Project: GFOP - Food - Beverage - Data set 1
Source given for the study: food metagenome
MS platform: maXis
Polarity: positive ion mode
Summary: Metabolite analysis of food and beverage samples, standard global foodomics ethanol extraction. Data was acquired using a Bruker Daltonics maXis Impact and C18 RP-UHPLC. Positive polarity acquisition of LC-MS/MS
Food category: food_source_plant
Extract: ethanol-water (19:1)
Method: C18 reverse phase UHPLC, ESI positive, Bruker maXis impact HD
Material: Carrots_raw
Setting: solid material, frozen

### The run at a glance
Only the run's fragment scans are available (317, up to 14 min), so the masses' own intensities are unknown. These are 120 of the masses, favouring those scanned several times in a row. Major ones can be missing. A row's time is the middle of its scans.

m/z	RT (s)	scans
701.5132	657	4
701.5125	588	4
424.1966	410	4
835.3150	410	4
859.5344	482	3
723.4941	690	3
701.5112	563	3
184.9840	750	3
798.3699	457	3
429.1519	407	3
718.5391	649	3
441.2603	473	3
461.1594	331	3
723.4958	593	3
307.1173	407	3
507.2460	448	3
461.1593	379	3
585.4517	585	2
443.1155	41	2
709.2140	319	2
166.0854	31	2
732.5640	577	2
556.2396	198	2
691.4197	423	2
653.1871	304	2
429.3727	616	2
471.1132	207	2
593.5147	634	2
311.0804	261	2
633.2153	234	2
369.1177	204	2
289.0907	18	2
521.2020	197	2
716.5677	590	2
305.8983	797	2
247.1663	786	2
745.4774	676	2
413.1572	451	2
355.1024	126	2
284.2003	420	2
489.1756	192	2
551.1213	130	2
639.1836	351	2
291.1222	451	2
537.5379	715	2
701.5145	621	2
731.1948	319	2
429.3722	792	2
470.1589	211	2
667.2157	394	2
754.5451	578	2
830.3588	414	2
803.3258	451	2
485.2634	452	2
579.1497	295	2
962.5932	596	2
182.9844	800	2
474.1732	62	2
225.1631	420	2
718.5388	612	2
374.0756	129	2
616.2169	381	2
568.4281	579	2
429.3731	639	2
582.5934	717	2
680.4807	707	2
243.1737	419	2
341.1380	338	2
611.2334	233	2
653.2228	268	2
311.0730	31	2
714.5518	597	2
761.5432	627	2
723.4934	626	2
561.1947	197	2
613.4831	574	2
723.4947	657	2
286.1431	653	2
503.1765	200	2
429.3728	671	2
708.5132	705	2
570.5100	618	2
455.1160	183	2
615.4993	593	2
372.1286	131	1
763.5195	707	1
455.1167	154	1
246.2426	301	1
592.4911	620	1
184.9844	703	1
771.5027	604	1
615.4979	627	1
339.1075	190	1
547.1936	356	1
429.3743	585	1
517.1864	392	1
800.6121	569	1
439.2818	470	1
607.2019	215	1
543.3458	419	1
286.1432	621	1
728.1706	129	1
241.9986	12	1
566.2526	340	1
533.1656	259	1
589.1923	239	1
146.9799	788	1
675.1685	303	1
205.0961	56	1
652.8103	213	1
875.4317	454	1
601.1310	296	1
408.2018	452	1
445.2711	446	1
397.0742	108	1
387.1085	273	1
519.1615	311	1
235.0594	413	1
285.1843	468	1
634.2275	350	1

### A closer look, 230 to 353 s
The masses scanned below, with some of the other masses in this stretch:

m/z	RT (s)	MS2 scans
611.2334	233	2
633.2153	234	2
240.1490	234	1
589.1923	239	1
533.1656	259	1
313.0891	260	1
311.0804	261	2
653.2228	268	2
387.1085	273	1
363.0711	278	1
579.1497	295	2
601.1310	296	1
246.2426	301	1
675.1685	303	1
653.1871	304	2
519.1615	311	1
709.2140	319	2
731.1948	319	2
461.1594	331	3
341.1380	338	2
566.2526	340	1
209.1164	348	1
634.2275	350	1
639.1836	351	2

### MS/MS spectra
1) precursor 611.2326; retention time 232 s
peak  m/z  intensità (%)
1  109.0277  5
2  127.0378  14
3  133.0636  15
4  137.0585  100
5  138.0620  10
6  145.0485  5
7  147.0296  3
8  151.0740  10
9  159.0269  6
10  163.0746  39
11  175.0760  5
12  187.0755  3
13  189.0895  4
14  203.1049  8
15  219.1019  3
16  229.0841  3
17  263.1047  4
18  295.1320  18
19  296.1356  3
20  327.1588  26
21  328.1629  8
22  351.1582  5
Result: C29H39O14+; most likely C29H38O14 as [M+H]+. No structure assigned. Estimated probability 0.94. Class: Lignan glycosides.
Peak assignments: 109.0277 = C6H5O2+; 127.0378 = C6H7O3+; 133.0636 = C9H9O+; 137.0585 = C8H9O2+; 145.0485 = C6H9O4+; 151.0740 = C9H11O2+; 159.0269 = C6H7O5+; 163.0746 = C10H11O2+; 189.0895 = C12H13O2+; 203.1049 = C13H15O2+; 295.1320 = C19H19O3+; 327.1588 = C20H23O4+; 351.1582 = C22H23O4+
Possible structures for C29H38O14 [M+H]+ (probability): COc1cc(CC(CO)C(COC2OC(COC(=O)CC(=O)O)C(O)C(O)C2O)Cc2ccc(O)c(OC)c2)ccc1O (in silico): 0.18; not listed: 0.82

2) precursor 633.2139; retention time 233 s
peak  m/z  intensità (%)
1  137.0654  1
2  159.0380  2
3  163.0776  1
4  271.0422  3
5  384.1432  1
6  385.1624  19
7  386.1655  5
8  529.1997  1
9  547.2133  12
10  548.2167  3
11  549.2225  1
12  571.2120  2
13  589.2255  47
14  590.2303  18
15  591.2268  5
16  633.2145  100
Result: Appears at about the same time as scan 1, and the two masses fit one molecule, C29H38O14, as [M+H]+ there and [M+Na]+ here. So this ion is probably C29H38NaO14+.
Peak assignments: 589.2255 = C28H38NaO12+; 633.2145 = C29H38NaO14+ (precursor)
Possible structures for C29H38O14 [M+Na]+ (probability): COc1cc(CC(CO)C(CO)Cc2ccc(OC3OC(COC(=O)CC(=O)O)C(O)C(O)C3O)c(OC)c2)ccc1O (in silico): 0.12; not listed: 0.88

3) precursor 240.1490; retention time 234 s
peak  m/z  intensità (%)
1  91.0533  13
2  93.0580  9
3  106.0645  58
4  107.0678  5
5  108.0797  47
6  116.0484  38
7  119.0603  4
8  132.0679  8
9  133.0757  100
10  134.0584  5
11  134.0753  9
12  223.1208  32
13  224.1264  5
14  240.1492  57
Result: Neutral formula C15H17N3 ([M+H]+); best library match Ditolylguanidine, SMILES Cc1ccccc1N=C(N)Nc1ccccc1C. Regioisomers cannot be ruled out by MS2.
Peak assignments: 91.0533 = C7H7+ (piece *c1ccccc1C); 106.0645 = C7H8N+ (piece *Nc1ccccc1C); 108.0797 = C7H10N+ (piece *Nc1ccccc1C); 116.0484 = C8H6N+; 133.0757 = C8H9N2+ (piece *C(N)=Nc1ccccc1C); 223.1208 = C15H15N2+; 240.1492 = C15H18N3+ (precursor)

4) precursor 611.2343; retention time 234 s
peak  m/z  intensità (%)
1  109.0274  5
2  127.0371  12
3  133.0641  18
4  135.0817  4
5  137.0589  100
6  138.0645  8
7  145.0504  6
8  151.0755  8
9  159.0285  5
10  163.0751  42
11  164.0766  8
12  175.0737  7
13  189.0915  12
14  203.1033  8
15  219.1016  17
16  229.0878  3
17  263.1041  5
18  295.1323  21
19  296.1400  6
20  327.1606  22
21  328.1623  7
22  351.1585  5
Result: C29H39O14+; most likely C29H38O14 as [M+H]+. No structure assigned. Estimated probability 0.93. Class: Lignan glycosides.
Peak assignments: 109.0274 = C6H5O2+; 133.0641 = C9H9O+; 137.0589 = C8H9O2+; 151.0755 = C9H11O2+; 159.0285 = C6H7O5+; 163.0751 = C10H11O2+; 175.0737 = C11H11O2+; 219.1016 = C13H15O3+; 263.1041 = C18H15O2+; 295.1323 = C19H19O3+; 351.1585 = C22H23O4+
Possible structures for C29H38O14 [M+H]+ (probability): COc1cc(CC(CO)C(COC2OC(COC(=O)CC(=O)O)C(O)C(O)C2O)Cc2ccc(O)c(OC)c2)ccc1O (in silico): 0.18; not listed: 0.82

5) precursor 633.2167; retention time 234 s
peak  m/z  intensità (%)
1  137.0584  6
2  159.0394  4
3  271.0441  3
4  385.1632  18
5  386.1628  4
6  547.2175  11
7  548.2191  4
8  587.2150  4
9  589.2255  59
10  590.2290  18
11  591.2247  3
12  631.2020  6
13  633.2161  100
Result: Elutes with scan 1, and together they fit one molecule, C29H38O14, as [M+H]+ there and [M+Na]+ here. So this ion is probably C29H38NaO14+.
Peak assignments: 137.0584 = C8H9O2+; 271.0441 = C11H11O8+; 385.1632 = C22H25O6+; 547.2175 = C28H35O11+; 589.2255 = C28H38NaO12+; 633.2161 = C29H38NaO14+ (precursor)
Possible structures for C29H38O14 [M+Na]+ (probability): COc1cc(CC(CO)C(CO)Cc2ccc(OC3OC(COC(=O)CC(=O)O)C(O)C(O)C3O)c(OC)c2)ccc1O (in silico): 0.12; not listed: 0.88

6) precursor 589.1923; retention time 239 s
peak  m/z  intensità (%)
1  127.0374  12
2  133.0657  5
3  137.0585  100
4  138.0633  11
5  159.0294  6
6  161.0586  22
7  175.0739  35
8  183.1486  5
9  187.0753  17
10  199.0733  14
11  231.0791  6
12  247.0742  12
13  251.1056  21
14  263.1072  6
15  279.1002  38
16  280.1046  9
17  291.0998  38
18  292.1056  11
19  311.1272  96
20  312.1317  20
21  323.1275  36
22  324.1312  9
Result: The ion is C29H33O13+. Estimated probability 0.99.
Peak assignments: 127.0374 = C6H7O3+; 137.0585 = C8H9O2+; 161.0586 = C10H9O2+; 175.0739 = C11H11O2+; 187.0753 = C12H11O2+; 199.0733 = C13H11O2+; 231.0791 = C17H11O+; 247.0742 = C17H11O2+; 251.1056 = C17H15O2+; 279.1002 = C18H15O3+; 291.0998 = C19H15O3+; 311.1272 = C19H19O4+; 323.1275 = C20H19O4+

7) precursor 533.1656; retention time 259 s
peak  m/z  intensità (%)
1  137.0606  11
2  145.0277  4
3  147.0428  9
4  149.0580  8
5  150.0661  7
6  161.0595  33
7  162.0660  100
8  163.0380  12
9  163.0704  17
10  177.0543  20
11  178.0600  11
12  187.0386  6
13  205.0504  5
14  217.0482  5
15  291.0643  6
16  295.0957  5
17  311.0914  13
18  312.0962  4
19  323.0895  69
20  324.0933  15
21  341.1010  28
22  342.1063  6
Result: C26H29O12+; most likely C26H28O12 as [M+H]+. No structure assigned. Estimated probability 0.91.
Peak assignments: 147.0428 = C9H7O2+; 149.0580 = C9H9O2+; 161.0595 = C10H9O2+; 162.0660 = C10H10O2+•; 163.0380 = C9H7O3+; 177.0543 = C10H9O3+; 187.0386 = C11H7O3+; 217.0482 = C12H9O4+; 291.0643 = C18H11O4+; 295.0957 = C18H15O4+; 311.0914 = C18H15O5+; 323.0895 = C19H15O5+; 341.1010 = C19H17O6+

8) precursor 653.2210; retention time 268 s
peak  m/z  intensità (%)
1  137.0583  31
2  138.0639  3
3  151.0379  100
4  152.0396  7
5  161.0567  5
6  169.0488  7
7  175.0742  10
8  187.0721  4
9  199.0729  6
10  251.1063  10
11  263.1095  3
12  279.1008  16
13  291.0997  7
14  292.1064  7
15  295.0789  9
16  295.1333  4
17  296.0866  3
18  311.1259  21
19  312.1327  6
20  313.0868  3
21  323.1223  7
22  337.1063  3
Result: Ion formula probably C34H37O13+. Estimated probability 0.90.
Peak assignments: 137.0583 = C8H9O2+; 151.0379 = C8H7O3+; 169.0488 = C8H9O4+; 175.0742 = C11H11O2+; 199.0729 = C13H11O2+; 251.1063 = C17H15O2+; 279.1008 = C18H15O3+; 291.0997 = C19H15O3+; 295.0789 = C14H15O7+; 295.1333 = C19H19O3+; 311.1259 = C19H19O4+

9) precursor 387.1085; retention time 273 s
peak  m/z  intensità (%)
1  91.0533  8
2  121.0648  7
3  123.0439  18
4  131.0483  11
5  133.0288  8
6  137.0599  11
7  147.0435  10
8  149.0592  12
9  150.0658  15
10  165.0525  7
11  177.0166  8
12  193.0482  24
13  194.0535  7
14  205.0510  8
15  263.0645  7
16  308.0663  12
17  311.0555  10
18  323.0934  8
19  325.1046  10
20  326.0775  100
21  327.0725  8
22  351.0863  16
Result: C20H19O8+; most likely C20H18O8 as [M+H]+. No structure assigned. Estimated probability 0.96.
Peak assignments: 91.0533 = C7H7+; 121.0648 = C8H9O+; 123.0439 = C7H7O2+; 131.0483 = C9H7O+; 133.0288 = C8H5O2+; 137.0599 = C8H9O2+; 147.0435 = C9H7O2+; 149.0592 = C9H9O2+; 150.0658 = C9H10O2+•; 165.0525 = C9H9O3+; 177.0166 = C9H5O4+; 193.0482 = C10H9O4+; 308.0663 = C18H12O5+•; 311.0555 = C17H11O6+; 325.1046 = C19H17O5+; 326.0775 = C18H14O6+•; 351.0863 = C20H15O6+

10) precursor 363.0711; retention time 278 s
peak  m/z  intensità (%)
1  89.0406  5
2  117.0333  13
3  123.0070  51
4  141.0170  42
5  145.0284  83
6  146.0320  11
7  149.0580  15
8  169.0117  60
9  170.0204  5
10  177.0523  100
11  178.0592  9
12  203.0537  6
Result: C17H15O9+; most likely C17H14O9 as [M+H]+. No structure assigned. Estimated probability 0.81.
Peak assignments: 117.0333 = C8H5O+; 141.0170 = C6H5O4+; 145.0284 = C9H5O2+; 149.0580 = C9H9O2+; 169.0117 = C7H5O5+

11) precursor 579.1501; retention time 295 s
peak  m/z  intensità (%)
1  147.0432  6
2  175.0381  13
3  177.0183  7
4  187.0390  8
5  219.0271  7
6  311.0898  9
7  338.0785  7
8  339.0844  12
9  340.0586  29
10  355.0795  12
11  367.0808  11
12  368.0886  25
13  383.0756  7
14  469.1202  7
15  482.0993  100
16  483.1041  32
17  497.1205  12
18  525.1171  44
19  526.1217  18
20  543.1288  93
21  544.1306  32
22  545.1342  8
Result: C30H27O12+; most likely C30H26O12 as [M+H]+. No structure assigned. Estimated probability 0.98.
Peak assignments: 147.0432 = C9H7O2+; 175.0381 = C10H7O3+; 177.0183 = C9H5O4+; 187.0390 = C11H7O3+; 219.0271 = C11H7O5+; 311.0898 = C18H15O5+; 339.0844 = C19H15O6+; 355.0795 = C19H15O7+; 367.0808 = C20H15O7+; 368.0886 = C20H16O7+•; 383.0756 = C20H15O8+; 482.0993 = C28H18O8+•; 497.1205 = C29H21O8+; 525.1171 = C30H21O9+; 543.1288 = C30H23O10+
Possible structures for C30H26O12 [M+H]+ (probability): COc1cc(O)c(C(=O)O)c(-c2c(C)cc(O)c(O)c2-c2c(O)c(O)cc(C)c2-c2cc(OC)cc(O)c2C(=O)O)c1: 0.15; COc1cc(C=CC(=O)O)cc(C(=Cc2cc(OC)c(O)c(-c3cc(C=CC(=O)O)cc(OC)c3O)c2)C(=O)O)c1O: 0.13; not listed: 0.72

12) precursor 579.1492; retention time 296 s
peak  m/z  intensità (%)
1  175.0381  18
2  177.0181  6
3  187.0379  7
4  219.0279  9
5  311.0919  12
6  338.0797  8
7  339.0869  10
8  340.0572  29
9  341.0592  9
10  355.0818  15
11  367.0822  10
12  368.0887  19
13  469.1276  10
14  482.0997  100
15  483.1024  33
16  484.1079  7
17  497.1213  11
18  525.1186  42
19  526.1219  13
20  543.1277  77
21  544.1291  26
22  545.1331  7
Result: C30H27O12+; most likely C30H26O12 as [M+H]+. No structure assigned. Estimated probability 0.98.
Peak assignments: 175.0381 = C10H7O3+; 177.0181 = C9H5O4+; 187.0379 = C11H7O3+; 219.0279 = C11H7O5+; 311.0919 = C18H15O5+; 339.0869 = C19H15O6+; 340.0572 = C18H12O7+•; 355.0818 = C19H15O7+; 368.0887 = C20H16O7+•; 469.1276 = C28H21O7+; 482.0997 = C28H18O8+•; 497.1213 = C29H21O8+; 525.1186 = C30H21O9+; 543.1277 = C30H23O10+
Possible structures for C30H26O12 [M+H]+ (probability): COc1cc(O)c(C(=O)O)c(-c2c(C)cc(O)c(O)c2-c2c(O)c(O)cc(C)c2-c2cc(OC)cc(O)c2C(=O)O)c1: 0.15; COc1cc(C=CC(=O)O)cc(C(=Cc2cc(OC)c(O)c(-c3cc(C=CC(=O)O)cc(OC)c3O)c2)C(=O)O)c1O: 0.13; not listed: 0.72

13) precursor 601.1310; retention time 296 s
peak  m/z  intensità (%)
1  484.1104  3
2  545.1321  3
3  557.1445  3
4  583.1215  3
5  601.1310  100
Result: Appears at about the same time as scan 11, and the two masses fit one molecule, C30H26O12, as [M+H]+ there and [M+Na]+ here. The ion is then C30H26NaO12+.

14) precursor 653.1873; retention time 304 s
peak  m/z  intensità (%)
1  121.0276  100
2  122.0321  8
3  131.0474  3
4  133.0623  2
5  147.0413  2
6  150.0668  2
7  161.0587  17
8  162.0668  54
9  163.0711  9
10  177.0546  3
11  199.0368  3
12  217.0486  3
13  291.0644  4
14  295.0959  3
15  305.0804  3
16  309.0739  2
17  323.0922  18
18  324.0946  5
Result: Ion formula probably C33H33O14+. Estimated probability 0.80.
Peak assignments: 121.0276 = C7H5O2+; 161.0587 = C10H9O2+; 162.0668 = C10H10O2+•; 291.0644 = C18H11O4+

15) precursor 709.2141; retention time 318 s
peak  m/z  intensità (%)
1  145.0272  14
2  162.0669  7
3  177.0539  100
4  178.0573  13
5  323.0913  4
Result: The ion is C36H37O15+. Estimated probability 0.97.
Peak assignments: 145.0272 = C9H5O2+; 177.0539 = C10H9O3+

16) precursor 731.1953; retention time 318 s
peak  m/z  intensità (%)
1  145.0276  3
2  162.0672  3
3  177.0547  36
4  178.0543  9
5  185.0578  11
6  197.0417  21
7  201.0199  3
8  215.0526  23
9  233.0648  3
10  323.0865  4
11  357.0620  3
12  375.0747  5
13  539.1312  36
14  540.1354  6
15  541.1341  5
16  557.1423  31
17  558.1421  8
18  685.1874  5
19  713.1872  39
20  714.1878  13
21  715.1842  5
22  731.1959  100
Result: The ion is C36H36NaO15+. This ion alone may not settle the call. Estimated probability 0.95.
Peak assignments: 145.0276 = C9H5O2+; 177.0547 = C10H9O3+; 185.0578 = C12H9O2+; 197.0417 = C7H10NaO5+; 233.0648 = C9H13O7+; 323.0865 = C17H16NaO5+; 685.1874 = C35H34NaO13+; 731.1959 = C36H36NaO15+ (precursor)

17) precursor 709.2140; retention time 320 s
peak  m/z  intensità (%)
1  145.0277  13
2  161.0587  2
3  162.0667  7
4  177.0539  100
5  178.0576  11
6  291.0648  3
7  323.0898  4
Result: The ion is C36H37O15+. Estimated probability 0.97.
Peak assignments: 145.0277 = C9H5O2+; 177.0539 = C10H9O3+

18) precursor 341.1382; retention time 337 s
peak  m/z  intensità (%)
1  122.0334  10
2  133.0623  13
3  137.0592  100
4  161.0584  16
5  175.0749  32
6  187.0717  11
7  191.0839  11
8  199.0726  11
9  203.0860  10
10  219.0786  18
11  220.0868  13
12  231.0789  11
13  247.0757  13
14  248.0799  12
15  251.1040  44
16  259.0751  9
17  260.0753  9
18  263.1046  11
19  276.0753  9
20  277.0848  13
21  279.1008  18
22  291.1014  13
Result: The ion is C20H21O5+. Estimated probability 1.00.
Peak assignments: 137.0592 = C8H9O2+; 161.0584 = C10H9O2+; 175.0749 = C11H11O2+; 191.0839 = C15H11+; 219.0786 = C16H11O+; 220.0868 = C16H12O+•; 231.0789 = C17H11O+; 247.0757 = C17H11O2+; 251.1040 = C17H15O2+; 259.0751 = C18H11O2+; 263.1046 = C18H15O2+; 277.0848 = C18H13O3+; 279.1008 = C18H15O3+; 291.1014 = C19H15O3+

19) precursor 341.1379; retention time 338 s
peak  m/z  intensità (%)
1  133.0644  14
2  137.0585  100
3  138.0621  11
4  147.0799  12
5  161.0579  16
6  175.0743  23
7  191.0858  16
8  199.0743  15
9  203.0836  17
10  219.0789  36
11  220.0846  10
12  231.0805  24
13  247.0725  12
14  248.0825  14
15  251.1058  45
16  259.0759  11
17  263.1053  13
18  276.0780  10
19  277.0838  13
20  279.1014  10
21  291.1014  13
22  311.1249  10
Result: The ion is C20H21O5+. Estimated probability 1.00.
Peak assignments: 133.0644 = C9H9O+; 137.0585 = C8H9O2+; 147.0799 = C10H11O+; 161.0579 = C10H9O2+; 175.0743 = C11H11O2+; 191.0858 = C15H11+; 199.0743 = C13H11O2+; 203.0836 = C16H11+; 219.0789 = C16H11O+; 231.0805 = C17H11O+; 247.0725 = C17H11O2+; 248.0825 = C17H12O2+•; 251.1058 = C17H15O2+; 263.1053 = C18H15O2+; 277.0838 = C18H13O3+; 279.1014 = C18H15O3+; 291.1014 = C19H15O3+; 311.1249 = C19H19O4+

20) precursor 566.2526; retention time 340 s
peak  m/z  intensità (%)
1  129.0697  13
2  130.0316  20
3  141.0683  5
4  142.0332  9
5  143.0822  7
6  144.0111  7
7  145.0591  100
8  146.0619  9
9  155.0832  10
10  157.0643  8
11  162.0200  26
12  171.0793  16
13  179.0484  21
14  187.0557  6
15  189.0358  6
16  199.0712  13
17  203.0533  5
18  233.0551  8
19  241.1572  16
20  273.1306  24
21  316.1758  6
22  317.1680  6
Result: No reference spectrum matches. No formula scored well. By mass alone: 145.0591 C5H9N2O3+, 129.0697 C10H9+.

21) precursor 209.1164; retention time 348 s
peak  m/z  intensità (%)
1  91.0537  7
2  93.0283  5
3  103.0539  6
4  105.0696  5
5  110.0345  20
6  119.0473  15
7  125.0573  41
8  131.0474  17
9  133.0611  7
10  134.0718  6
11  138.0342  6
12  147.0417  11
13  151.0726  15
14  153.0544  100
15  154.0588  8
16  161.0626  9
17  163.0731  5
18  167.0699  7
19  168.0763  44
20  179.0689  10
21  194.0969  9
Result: C12H17O3+; most likely C12H16O3 as [M+H]+. No structure assigned. Estimated probability 0.99.
Peak assignments: 91.0537 = C7H7+; 103.0539 = C8H7+; 105.0696 = C8H9+; 110.0345 = C6H6O2+•; 119.0473 = C8H7O+; 131.0474 = C9H7O+; 153.0544 = C8H9O3+; 167.0699 = C9H11O3+; 168.0763 = C9H12O3+•; 179.0689 = C10H11O3+
Possible structures for C12H16O3 [M+H]+ (probability): Elemicin, C=CCc1cc(OC)c(OC)c(OC)c1: 0.55; gamma-Asarone, C=CCc1cc(OC)c(OC)cc1OC: 0.20; not listed: 0.25

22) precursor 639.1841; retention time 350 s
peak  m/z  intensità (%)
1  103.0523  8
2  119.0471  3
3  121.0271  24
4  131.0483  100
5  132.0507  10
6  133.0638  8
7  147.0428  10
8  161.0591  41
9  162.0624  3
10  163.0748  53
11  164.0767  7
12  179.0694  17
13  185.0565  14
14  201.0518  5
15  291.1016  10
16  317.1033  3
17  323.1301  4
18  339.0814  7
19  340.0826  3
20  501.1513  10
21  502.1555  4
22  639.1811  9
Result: C34H32NaO11+; most likely C34H32O11 as [M+Na]+. No structure assigned. Estimated probability 0.97.
Peak assignments: 121.0271 = C7H5O2+; 131.0483 = C9H7O+; 133.0638 = C9H9O+; 147.0428 = C9H7O2+; 161.0591 = C10H9O2+; 163.0748 = C10H11O2+; 179.0694 = C10H11O3+; 185.0565 = C10H10NaO2+; 201.0518 = C10H10NaO3+; 339.0814 = C17H16NaO6+; 639.1811 = C34H32NaO11+ (precursor)
Possible structures for C34H32O11 [M+Na]+ (probability): COc1cc(C(O)C(COC(=O)c2ccc(O)cc2)Oc2ccc(C=CCOC(=O)c3ccc(O)cc3)cc2OC)ccc1O (in silico): 0.16; COc1ccc(C(O)C(COC(=O)c2ccc(O)cc2)Oc2ccc(C=CCOC(=O)c3ccc(O)cc3)cc2OC)cc1O (in silico): 0.08; not listed: 0.76

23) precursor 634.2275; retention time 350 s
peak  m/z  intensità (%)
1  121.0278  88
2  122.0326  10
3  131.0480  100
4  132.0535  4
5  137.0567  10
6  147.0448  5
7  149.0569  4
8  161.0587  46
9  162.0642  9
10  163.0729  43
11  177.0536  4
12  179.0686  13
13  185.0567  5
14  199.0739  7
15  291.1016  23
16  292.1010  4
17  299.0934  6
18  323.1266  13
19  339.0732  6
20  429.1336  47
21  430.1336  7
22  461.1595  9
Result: Appears at about the same time as scan 22, and the two masses fit one molecule, C34H32O11, as [M+Na]+ there and [M+NH4]+ here. That would make the ion C34H36NO11+.
Peak assignments: 121.0278 = C7H5O2+; 131.0480 = C9H7O+; 161.0587 = C10H9O2+; 179.0686 = C10H11O3+; 199.0739 = C13H11O2+; 291.1016 = C19H15O3+; 292.1010 = C11H18NO8+; 323.1266 = C20H19O4+; 430.1336 = C18H24NO11+; 461.1595 = C27H25O7+
Possible structures for C34H32O11 [M+NH4]+ (probability): COc1cc(C(O)C(COC(=O)c2ccc(O)cc2)Oc2ccc(C=CCOC(=O)c3ccc(O)cc3)cc2OC)ccc1O (in silico): 0.12; COc1ccc(C(O)C(COC(=O)c2ccc(O)cc2)Oc2ccc(C=CCOC(=O)c3ccc(O)cc3)cc2OC)cc1O (in silico): 0.09; not listed: 0.79

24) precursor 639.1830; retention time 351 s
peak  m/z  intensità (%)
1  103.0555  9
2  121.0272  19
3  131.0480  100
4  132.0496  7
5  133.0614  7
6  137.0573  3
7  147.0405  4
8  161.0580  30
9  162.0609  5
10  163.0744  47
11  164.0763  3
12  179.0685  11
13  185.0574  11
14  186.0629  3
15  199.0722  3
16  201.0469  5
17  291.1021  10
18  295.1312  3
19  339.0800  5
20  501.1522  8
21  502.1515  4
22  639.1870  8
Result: C34H32NaO11+; most likely C34H32O11 as [M+Na]+. No structure assigned. Estimated probability 0.97.
Peak assignments: 121.0272 = C7H5O2+; 131.0480 = C9H7O+; 133.0614 = C7H10NaO+; 161.0580 = C10H9O2+; 163.0744 = C10H11O2+; 179.0685 = C10H11O3+; 639.1870 = C34H32NaO11+ (precursor)
Possible structures for C34H32O11 [M+Na]+ (probability): COc1cc(C(O)C(COC(=O)c2ccc(O)cc2)Oc2ccc(C=CCOC(=O)c3ccc(O)cc3)cc2OC)ccc1O (in silico): 0.16; COc1ccc(C(O)C(COC(=O)c2ccc(O)cc2)Oc2ccc(C=CCOC(=O)c3ccc(O)cc3)cc2OC)cc1O (in silico): 0.08; not listed: 0.76

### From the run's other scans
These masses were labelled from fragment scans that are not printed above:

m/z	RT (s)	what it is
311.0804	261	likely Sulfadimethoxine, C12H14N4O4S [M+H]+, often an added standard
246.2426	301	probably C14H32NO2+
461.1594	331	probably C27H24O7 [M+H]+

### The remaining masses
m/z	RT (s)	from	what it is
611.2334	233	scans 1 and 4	probably C29H38O14 [M+H]+
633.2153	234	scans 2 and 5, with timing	probably [M+Na]+ of the molecule that gives 611.2334 (C29H38O14)
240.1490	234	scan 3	putatively Ditolylguanidine, C15H17N3 [M+H]+, usually a lab contaminant
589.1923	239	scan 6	C29H33O13+
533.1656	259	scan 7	probably C26H28O12 [M+H]+
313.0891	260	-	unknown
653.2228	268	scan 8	tentatively C34H37O13+
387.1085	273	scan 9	probably C20H18O8 [M+H]+
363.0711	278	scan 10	probably C17H14O9 [M+H]+
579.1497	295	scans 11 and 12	probably C30H26O12 [M+H]+
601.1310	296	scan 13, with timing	probably [M+Na]+ of the molecule that gives 579.1497 (C30H26O12)
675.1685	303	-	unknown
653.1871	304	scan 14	tentatively C33H33O14+
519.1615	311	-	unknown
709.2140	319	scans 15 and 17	C36H37O15+
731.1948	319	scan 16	probably C36H36NaO15+
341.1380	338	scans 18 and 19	C20H21O5+
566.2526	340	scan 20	unknown
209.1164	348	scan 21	probably C12H16O3 [M+H]+
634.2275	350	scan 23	probably C34H32O11 [M+NH4]+
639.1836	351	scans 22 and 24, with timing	probably [M+Na]+ of the molecule that gives 634.2275 (C34H32O11)

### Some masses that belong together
- At 233 s, 2 masses probably come from one molecule, C29H38O14: 611.2334 [M+H]+ and 633.2153 [M+Na]+.
- At 295 s, 2 masses probably come from one molecule, C30H26O12: 579.1497 [M+H]+ and 601.1310 [M+Na]+.
- At 350 s, 2 masses probably come from one molecule, C34H32O11: 634.2275 [M+NH4]+ and 639.1836 [M+Na]+.